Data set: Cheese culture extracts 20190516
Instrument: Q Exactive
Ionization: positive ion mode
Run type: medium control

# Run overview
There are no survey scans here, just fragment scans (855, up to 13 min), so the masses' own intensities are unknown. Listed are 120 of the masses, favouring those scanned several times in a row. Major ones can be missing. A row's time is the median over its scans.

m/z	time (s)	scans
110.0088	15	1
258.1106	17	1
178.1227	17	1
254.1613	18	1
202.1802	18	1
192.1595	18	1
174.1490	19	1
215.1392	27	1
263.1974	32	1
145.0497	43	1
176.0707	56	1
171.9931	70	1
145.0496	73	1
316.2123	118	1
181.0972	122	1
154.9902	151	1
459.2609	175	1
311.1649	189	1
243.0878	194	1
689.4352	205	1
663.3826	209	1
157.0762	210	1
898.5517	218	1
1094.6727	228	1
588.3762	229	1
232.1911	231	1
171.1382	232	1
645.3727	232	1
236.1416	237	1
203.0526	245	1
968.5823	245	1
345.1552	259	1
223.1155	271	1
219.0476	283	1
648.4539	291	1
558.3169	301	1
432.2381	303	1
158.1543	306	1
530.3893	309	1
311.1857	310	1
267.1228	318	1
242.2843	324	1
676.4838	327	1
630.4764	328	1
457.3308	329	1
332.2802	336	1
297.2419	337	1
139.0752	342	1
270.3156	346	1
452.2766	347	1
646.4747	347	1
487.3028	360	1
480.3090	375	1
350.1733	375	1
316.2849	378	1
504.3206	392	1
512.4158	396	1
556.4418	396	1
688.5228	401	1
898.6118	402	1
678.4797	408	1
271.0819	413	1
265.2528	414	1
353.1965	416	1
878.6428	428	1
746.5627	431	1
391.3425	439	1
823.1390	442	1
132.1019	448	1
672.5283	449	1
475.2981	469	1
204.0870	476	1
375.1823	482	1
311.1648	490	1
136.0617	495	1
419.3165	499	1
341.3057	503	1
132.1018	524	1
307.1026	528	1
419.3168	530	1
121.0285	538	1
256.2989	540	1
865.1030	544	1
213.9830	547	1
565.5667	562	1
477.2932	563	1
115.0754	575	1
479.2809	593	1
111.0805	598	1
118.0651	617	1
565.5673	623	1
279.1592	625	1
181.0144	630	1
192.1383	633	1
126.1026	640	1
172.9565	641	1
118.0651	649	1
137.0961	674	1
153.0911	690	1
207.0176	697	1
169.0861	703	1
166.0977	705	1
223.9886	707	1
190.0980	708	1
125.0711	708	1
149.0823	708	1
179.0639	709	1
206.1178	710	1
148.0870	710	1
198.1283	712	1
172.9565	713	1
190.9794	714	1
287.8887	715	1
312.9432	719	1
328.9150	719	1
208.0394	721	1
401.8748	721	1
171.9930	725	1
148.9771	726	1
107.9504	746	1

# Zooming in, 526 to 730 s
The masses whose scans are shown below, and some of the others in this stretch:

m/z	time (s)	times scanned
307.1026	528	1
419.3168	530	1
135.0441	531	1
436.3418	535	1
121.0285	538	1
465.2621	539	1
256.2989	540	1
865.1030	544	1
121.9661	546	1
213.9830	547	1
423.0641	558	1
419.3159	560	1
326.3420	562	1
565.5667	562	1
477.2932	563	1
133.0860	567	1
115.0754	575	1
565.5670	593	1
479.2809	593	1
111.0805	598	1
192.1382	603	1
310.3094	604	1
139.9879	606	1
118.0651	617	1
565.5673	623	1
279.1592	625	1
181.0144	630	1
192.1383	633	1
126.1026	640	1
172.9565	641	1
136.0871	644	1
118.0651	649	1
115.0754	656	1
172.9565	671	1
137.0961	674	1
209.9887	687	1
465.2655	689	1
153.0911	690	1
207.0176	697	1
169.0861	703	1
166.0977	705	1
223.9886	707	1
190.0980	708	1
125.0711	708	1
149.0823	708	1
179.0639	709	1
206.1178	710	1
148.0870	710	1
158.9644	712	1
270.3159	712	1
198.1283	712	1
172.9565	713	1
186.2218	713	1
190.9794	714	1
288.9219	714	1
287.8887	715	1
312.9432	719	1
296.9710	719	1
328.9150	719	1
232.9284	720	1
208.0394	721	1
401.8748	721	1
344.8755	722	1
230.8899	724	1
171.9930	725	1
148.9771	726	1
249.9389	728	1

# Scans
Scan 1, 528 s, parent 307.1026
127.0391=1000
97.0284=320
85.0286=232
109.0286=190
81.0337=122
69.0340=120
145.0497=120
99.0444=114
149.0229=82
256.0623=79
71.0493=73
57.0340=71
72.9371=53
Composition C12H19O9+; not identified further. (p = 1.00)

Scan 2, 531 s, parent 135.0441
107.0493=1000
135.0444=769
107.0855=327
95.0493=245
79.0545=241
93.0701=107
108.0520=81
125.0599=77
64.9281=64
Assigned ions: 107.0493 C7H7O+, 79.0545 C6H7+. Composition C8H7O2+; not identified further. (p = 1.00)

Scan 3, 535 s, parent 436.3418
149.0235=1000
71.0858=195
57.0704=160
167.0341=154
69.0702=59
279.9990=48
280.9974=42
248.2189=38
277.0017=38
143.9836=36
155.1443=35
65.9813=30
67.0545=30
Fragments: 149.0235 C8H5O3+, 71.0858 C5H11+, 57.0704 C4H9+. C26H46NO4+; most likely C26H42O4 as [M+NH4]+. No structure assigned. (p = 0.90). Class: Benzene and substituted derivatives.
Ranked candidates for C26H42O4 [M+NH4]+:
Dinonyl phthalate, CCCCCCCCCOC(=O)c1ccccc1C(=O)OCCCCCCCCC, p=11%
Octyl decyl phthalate, CCCCCCCCCCOC(=O)c1ccccc1C(=O)OCCCCCCCC, p=5%
1-O-heptyl 2-O-undecyl benzene-1,2-dicarboxylate, CCCCCCCCCCCOC(=O)c1ccccc1C(=O)OCCCCCCC, p=4%
bis(2-ethylheptyl) benzene-1,2-dicarboxylate, CCCCCC(CC)COC(=O)c1ccccc1C(=O)OCC(CC)CCCCC, p=3%
other, p=77%

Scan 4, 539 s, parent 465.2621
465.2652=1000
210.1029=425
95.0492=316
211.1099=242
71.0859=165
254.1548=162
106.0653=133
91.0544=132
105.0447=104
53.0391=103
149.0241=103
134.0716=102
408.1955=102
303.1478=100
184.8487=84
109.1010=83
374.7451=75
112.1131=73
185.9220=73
Low-mass fragments fit 106.0653 C7H8N+, 105.0447 C6H5N2+, 95.0492 C6H7O+, 91.0544 C7H7+, 71.0859 C5H11+.

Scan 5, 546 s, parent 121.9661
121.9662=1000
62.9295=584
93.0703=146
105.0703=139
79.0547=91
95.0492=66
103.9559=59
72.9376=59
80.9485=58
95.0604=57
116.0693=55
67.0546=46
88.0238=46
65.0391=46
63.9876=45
Losses from the precursor: H2O to 103.9559.

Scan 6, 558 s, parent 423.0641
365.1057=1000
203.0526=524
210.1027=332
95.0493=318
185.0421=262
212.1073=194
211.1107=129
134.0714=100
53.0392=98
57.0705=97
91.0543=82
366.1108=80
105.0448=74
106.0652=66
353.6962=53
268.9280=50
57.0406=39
Low-mass fragments fit 134.0714 C7H8N3+, 95.0493 C6H7O+, 91.0543 C7H7+, 57.0705 C4H9+, 53.0392 C4H5+.

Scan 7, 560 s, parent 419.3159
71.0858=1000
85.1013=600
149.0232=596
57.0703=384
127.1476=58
Tentative formulas, best first: C26H43O4+, score 0.90. Top candidate: [M+H]+ of C26H42O4. Low-mass fragments fit 85.1013 C6H13+, 71.0858 C5H11+, 57.0703 C4H9+.

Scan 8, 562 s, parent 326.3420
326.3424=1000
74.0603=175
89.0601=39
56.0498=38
Fragments: 74.0603 C3H8NO+, 56.0498 C3H6N+. Best ion formula, uncertain: C21H44NO+. (p = 0.88)

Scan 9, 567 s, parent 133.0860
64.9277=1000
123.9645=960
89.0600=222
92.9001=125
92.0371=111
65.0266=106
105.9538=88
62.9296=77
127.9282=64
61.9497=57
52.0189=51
Best ion formula, uncertain: C6H13O3+. Much of the strong signal is not assigned to this ion.

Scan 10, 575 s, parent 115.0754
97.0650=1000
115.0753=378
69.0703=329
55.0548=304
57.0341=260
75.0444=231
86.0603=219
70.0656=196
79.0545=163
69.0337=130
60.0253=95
Peaks explained: 97.0650 C6H9O+, 79.0545 C6H7+, 75.0444 C3H7O2+, 69.0703 C5H9+, 57.0341 C3H5O+, 55.0548 C4H7+. Best formula C6H10O2 as [M+H]+; not identified further.

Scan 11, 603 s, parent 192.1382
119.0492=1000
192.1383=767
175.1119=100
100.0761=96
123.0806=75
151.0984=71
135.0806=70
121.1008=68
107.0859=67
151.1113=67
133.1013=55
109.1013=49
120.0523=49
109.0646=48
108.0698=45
Fragments: 175.1119 C12H15O+, 135.0806 C9H11O+, 123.0806 C8H11O+, 121.1008 C9H13+, 119.0492 C8H7O+, 100.0761 C5H10NO+. Composition C12H18NO+; not identified further. (p = 1.00) Class: Benzene and substituted derivatives.

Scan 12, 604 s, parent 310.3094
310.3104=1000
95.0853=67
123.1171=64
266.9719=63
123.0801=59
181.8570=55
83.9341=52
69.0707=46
Composition C20H40NO+; not identified further. Possibly formed in the source. (p = 0.92)

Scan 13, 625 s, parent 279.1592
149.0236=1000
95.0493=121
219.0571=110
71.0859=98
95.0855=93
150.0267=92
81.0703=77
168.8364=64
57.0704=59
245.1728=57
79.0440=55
C16H23O4+; most likely C16H22O4 as [M+H]+. No structure assigned. (p = 0.95) Class: Benzene and substituted derivatives.

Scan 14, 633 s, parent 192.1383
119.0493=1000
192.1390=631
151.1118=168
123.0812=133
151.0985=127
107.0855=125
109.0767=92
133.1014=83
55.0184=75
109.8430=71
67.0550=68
Peaks explained: 151.1118 C10H15O+, 123.0812 C8H11O+, 119.0493 C8H7O+. C12H18NO+; most likely C12H17NO as [M+H]+. No structure assigned. (p = 0.93). Class: Benzene and substituted derivatives.
Ranked candidates for C12H17NO [M+H]+:
DEET, CCN(CC)C(=O)c1cccc(C)c1, p=27%
N,N-diethyl-4-methylbenzamide, CCN(CC)C(=O)c1ccc(C)cc1, p=11%
N,N-diethyl-2-methylbenzamide, CCN(CC)C(=O)c1ccccc1C, p=4%
other, p=58%

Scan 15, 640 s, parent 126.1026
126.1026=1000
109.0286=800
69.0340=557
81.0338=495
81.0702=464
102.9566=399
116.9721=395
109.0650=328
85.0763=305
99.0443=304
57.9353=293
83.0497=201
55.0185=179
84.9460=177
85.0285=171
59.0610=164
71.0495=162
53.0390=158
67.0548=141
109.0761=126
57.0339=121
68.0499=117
Assigned product ions: 85.0763 C4H9N2+, 59.0610 C2H7N2+, 53.0390 C4H5+. Composition C6H12N3+; not identified further.

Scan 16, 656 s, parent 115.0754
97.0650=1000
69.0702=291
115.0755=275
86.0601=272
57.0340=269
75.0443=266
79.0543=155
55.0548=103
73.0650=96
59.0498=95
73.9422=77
Peaks explained: 97.0650 C6H9O+, 69.0702 C5H9+, 57.0340 C3H5O+. Composition C6H11O2+; not identified further. (p = 1.00)

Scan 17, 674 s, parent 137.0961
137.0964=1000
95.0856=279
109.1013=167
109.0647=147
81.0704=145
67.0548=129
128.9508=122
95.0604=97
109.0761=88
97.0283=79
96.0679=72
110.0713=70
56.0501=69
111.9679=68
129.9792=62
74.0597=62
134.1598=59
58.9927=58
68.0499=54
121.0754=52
Composition C9H13O+; not identified further.

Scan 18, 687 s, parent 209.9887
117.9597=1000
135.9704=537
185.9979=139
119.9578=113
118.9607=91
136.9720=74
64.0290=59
Likely inorganic or metal-containing ion. (p = 0.80)

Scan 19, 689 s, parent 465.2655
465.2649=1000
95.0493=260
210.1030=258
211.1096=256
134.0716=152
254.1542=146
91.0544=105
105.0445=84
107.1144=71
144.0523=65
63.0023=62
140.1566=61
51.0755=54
Fragments: 210.1030 C13H12N3+, 95.0493 C6H7O+. Composition C30H33N4O+; not identified further. (p = 0.94)

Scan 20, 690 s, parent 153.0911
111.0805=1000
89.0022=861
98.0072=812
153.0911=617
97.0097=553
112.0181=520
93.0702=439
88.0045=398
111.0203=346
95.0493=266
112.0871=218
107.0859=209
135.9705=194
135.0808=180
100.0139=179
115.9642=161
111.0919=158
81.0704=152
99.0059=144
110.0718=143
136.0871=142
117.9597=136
Best ion formula, uncertain: C9H13O2+. The call may need more than this one scan.

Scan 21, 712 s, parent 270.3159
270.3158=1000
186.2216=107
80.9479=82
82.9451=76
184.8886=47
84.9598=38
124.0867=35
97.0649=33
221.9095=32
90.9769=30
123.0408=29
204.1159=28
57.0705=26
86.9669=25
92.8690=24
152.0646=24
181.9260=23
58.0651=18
Composition C18H40N+; not identified further.

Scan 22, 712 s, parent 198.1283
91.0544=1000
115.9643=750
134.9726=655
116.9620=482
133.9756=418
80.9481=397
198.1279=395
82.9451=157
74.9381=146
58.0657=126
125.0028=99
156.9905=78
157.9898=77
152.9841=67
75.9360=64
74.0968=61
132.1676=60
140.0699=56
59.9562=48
Composition C14H16N+; not identified further. A better scan would help confirm this. Much of the strong signal is not assigned to this ion.

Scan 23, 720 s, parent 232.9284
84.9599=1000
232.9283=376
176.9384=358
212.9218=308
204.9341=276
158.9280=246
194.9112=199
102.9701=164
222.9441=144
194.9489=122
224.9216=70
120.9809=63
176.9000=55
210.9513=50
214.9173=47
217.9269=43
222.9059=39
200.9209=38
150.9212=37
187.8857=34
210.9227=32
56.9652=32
Likely inorganic or metal-containing ion. (p = 0.80)

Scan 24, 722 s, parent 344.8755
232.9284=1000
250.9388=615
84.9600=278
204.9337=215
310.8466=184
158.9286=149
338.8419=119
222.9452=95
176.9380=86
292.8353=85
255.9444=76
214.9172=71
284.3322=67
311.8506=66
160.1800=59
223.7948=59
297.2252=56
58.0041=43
Likely inorganic or metal-containing ion. (p = 0.80)

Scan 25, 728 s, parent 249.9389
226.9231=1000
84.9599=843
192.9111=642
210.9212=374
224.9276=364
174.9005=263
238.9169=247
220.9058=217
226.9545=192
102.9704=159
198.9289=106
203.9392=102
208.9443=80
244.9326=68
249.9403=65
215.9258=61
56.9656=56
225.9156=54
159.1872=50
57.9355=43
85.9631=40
Likely inorganic or metal-containing ion. (p = 0.80)

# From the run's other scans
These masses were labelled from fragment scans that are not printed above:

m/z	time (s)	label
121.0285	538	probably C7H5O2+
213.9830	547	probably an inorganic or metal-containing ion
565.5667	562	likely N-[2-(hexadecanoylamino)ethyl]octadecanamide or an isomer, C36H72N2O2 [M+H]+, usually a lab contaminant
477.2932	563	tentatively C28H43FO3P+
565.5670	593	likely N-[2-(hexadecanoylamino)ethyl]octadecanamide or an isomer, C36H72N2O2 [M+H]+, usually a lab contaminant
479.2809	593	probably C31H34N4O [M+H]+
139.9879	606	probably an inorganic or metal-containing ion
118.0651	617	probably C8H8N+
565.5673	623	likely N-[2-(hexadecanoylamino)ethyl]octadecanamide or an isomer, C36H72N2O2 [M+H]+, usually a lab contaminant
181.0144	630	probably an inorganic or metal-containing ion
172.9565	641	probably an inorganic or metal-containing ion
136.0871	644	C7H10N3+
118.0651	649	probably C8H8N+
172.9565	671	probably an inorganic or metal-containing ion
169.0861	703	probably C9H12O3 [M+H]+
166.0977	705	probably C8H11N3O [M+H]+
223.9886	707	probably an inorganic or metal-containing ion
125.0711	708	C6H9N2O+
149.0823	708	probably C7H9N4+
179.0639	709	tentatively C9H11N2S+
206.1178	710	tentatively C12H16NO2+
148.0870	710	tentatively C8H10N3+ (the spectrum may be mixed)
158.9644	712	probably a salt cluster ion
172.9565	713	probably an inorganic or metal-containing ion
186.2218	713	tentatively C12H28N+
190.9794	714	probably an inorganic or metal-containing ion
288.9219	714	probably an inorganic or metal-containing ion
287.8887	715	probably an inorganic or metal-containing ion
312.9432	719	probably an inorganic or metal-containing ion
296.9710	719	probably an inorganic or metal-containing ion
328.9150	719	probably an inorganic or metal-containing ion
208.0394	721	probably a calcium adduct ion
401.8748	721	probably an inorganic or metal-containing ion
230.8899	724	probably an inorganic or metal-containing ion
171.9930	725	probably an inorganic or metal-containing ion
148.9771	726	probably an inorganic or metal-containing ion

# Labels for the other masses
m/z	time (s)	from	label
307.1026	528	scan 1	C12H19O9+
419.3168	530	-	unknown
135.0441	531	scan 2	C8H7O2+
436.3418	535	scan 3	probably C26H42O4 [M+NH4]+
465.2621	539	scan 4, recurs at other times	unknown (perhaps background, or a peak's tail)
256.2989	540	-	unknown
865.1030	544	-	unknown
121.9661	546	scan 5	unknown
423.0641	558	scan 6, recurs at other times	unknown (perhaps background, or a peak's tail)
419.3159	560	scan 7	unknown
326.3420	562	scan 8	tentatively C21H44NO+
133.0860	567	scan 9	tentatively C6H13O3+ (the spectrum may be mixed)
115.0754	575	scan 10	probably C6H10O2 [M+H]+
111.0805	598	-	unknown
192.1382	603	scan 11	C12H18NO+
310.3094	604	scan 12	probably C20H40NO+
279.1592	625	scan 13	probably C16H22O4 [M+H]+
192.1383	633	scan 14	probably C12H17NO [M+H]+
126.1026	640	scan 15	probably C6H12N3+
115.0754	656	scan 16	C6H11O2+
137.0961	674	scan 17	probably C9H13O+
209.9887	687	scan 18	probably an inorganic or metal-containing ion
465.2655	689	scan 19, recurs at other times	C30H33N4O+ (perhaps background, or a peak's tail)
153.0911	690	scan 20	tentatively C9H13O2+
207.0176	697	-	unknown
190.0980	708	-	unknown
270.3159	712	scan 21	probably C18H40N+
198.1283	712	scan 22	probably C14H16N+ (the spectrum may be mixed)
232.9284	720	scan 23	probably an inorganic or metal-containing ion
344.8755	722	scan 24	probably an inorganic or metal-containing ion
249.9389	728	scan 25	probably an inorganic or metal-containing ion